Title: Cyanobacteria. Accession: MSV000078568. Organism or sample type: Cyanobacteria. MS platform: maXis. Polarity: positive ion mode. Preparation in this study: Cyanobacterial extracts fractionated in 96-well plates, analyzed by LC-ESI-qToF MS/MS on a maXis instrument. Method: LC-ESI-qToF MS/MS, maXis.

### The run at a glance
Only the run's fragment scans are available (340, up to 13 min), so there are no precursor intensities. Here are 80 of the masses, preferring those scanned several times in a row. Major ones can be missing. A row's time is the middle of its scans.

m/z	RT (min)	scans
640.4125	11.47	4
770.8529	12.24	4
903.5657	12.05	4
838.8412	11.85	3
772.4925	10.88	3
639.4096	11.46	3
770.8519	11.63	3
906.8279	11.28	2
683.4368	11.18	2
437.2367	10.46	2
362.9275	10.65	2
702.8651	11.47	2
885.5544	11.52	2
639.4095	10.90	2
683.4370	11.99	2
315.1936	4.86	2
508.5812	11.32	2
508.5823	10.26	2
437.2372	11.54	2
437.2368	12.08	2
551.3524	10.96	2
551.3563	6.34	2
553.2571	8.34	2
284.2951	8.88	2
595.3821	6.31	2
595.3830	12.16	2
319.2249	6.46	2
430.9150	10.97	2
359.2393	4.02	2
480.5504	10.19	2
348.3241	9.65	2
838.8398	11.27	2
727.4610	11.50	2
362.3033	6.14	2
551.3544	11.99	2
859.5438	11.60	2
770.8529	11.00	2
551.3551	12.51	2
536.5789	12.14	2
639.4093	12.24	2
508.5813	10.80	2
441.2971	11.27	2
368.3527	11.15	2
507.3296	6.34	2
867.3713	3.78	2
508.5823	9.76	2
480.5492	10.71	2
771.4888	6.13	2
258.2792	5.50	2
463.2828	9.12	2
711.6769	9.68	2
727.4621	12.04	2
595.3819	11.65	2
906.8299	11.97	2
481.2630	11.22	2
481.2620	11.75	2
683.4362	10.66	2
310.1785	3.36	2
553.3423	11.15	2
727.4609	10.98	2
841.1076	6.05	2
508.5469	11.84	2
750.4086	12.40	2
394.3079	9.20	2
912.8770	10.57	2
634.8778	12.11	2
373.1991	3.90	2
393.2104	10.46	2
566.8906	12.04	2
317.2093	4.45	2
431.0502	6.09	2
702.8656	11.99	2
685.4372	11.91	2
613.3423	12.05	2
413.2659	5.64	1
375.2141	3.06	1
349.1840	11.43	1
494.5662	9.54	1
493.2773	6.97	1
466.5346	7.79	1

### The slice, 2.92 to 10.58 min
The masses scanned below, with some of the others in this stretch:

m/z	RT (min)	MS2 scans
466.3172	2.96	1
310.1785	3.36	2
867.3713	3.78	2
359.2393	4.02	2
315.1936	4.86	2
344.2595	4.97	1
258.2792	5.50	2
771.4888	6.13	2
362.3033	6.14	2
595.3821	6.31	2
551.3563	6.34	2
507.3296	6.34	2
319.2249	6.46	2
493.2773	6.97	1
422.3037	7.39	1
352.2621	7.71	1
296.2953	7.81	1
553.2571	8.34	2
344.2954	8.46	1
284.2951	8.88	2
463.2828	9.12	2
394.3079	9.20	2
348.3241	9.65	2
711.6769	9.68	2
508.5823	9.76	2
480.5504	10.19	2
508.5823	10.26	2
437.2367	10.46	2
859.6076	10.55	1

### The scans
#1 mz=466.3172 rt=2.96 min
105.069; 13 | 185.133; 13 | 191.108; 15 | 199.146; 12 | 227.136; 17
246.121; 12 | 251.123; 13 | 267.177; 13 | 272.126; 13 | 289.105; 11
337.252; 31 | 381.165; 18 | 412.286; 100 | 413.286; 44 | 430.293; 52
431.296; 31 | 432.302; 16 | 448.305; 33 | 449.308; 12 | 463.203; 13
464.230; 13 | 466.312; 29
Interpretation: Ion formula C26H44NO6+; adduct and structure open. (p = 0.99).
Annotated peaks:
- 105.069: C8H9+
- 185.133: C14H17+
- 191.108: C12H15O2+
- 199.146: C15H19+
- 267.177: C12H27O6+
- 337.252: C24H33O+
- 412.286: C26H38NO3+
- 413.286: C23H41O6+
- 430.293: C26H40NO4+
- 448.305: C26H42NO5+
- 466.312: C26H44NO6+ (precursor)

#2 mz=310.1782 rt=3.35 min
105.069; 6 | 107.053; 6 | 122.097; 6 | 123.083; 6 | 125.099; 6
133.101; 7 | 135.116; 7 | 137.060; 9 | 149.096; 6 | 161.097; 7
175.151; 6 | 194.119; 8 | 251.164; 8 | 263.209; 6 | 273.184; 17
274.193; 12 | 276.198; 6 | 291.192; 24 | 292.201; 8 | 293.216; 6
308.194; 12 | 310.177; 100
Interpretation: Best ion formula, uncertain: C15H24N3O4+. This spectrum alone may not be enough to confirm it.

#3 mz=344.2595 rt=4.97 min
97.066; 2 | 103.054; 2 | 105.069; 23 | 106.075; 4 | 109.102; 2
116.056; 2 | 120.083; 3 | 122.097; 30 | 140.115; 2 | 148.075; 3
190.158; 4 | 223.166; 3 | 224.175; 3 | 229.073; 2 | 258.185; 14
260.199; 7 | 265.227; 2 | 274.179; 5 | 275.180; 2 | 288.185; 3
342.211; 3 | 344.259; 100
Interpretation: Best ion formula, uncertain: C22H34NO2+. (p = 0.75).
Annotated peaks:
- 97.066: C6H9O+
- 103.054: C8H7+
- 105.069: C8H9+
- 109.102: C8H13+
- 122.097: C8H12N+
- 148.075: C9H10NO+
- 190.158: C13H20N+
- 223.166: C14H23O2+
- 258.185: C17H24NO+
- 260.199: C17H26NO+
- 274.179: C17H24NO2+
- 344.259: C22H34NO2+ (precursor)

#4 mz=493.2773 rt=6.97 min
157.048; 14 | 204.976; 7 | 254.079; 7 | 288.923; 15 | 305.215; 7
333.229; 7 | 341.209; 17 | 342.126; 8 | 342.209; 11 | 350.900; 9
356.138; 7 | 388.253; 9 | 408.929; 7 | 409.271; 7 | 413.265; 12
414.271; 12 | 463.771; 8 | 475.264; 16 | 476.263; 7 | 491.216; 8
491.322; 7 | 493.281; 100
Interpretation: Best ion formula, uncertain: C25H42NaO8+. A better scan would help confirm this.

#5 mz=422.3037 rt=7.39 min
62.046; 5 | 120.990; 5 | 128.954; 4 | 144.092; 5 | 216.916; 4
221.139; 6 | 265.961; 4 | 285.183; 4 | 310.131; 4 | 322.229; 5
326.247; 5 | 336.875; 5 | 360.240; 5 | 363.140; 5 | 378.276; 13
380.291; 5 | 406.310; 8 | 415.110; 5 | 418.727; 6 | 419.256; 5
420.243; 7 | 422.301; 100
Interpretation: Ion formula C26H41NNaO2+; adduct and structure open. This ion alone may not settle the call.

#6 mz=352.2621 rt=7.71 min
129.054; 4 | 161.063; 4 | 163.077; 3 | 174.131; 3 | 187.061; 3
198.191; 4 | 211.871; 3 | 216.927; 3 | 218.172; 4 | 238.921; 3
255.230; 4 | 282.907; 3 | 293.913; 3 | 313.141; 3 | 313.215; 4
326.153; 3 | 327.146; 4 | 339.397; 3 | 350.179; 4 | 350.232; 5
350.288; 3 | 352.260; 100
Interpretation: Best ion formula, uncertain: C22H35NNaO+. This ion alone may not settle the call.

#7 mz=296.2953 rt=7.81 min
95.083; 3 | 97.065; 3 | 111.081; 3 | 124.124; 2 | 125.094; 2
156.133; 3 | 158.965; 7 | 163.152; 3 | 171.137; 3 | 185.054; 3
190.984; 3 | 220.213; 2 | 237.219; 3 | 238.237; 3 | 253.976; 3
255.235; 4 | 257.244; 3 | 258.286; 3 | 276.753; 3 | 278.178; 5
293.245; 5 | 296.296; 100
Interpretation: Best ion formula, uncertain: C19H38NO+. A better scan would help confirm this.

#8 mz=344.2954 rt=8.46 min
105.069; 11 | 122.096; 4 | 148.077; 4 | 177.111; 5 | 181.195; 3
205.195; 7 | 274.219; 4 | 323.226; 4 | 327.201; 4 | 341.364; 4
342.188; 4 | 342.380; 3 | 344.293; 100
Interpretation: Ion formula C23H38NO+; adduct and structure open. (p = 0.92).
Annotated peaks:
- 105.069: C8H9+
- 122.096: C8H12N+
- 148.077: C9H10NO+
- 181.195: C13H25+
- 205.195: C15H25+
- 274.219: C18H28NO+
- 344.293: C23H38NO+ (precursor)
Candidates for C23H39NO2 [M+H-H2O]+, with the chance of each:
- 8-hydroxy-N-(2-phenylethyl)pentadecanamide, CCCCCCCC(O)CCCCCCC(=O)NCCc1ccccc1: 15%
- CCCCCCCCCCCCC(O)CC(=O)NCCc1ccccc1 (in silico): 14%
- something else: 71%

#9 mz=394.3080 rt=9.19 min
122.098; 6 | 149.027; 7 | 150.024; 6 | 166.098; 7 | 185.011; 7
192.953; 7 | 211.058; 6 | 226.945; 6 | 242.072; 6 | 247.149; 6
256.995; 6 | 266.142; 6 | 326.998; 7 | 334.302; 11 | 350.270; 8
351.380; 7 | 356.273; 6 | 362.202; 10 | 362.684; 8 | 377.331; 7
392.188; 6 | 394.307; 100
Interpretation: Best ion formula, uncertain: C25H41NNaO+. This ion alone may not settle the call.

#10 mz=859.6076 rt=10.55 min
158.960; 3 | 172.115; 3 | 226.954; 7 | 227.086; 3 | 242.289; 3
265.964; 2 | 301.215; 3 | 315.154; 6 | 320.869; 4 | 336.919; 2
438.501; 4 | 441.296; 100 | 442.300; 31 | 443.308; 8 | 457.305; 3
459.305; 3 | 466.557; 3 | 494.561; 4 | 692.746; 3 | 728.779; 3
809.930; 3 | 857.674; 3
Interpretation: Ion formula C52H84NaO8+; adduct and structure open. (p = 0.99). Likely class: Benzene and substituted derivatives.
Annotated peaks:
- 315.154: C17H24NaO4+
- 443.308: C26H44NaO4+

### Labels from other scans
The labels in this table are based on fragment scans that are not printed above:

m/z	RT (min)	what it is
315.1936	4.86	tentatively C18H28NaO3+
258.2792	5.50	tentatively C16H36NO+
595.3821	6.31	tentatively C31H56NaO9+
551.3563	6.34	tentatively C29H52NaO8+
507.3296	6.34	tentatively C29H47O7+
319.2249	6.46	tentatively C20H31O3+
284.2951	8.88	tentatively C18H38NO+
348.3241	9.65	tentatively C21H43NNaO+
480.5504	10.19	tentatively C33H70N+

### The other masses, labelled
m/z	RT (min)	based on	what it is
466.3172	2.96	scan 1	C26H44NO6+
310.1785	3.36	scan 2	tentatively C15H24N3O4+
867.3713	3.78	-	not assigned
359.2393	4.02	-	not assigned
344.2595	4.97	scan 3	tentatively C22H34NO2+
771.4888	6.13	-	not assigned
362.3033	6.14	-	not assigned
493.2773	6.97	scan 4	tentatively C25H42NaO8+
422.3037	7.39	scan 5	probably C26H41NNaO2+
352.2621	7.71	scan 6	tentatively C22H35NNaO+
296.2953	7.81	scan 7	tentatively C19H38NO+
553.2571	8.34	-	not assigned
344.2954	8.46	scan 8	C23H38NO+
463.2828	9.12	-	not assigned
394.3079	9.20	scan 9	tentatively C25H41NNaO+
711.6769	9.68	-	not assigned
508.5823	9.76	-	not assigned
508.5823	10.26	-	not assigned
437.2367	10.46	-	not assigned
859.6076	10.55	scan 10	C52H84NaO8+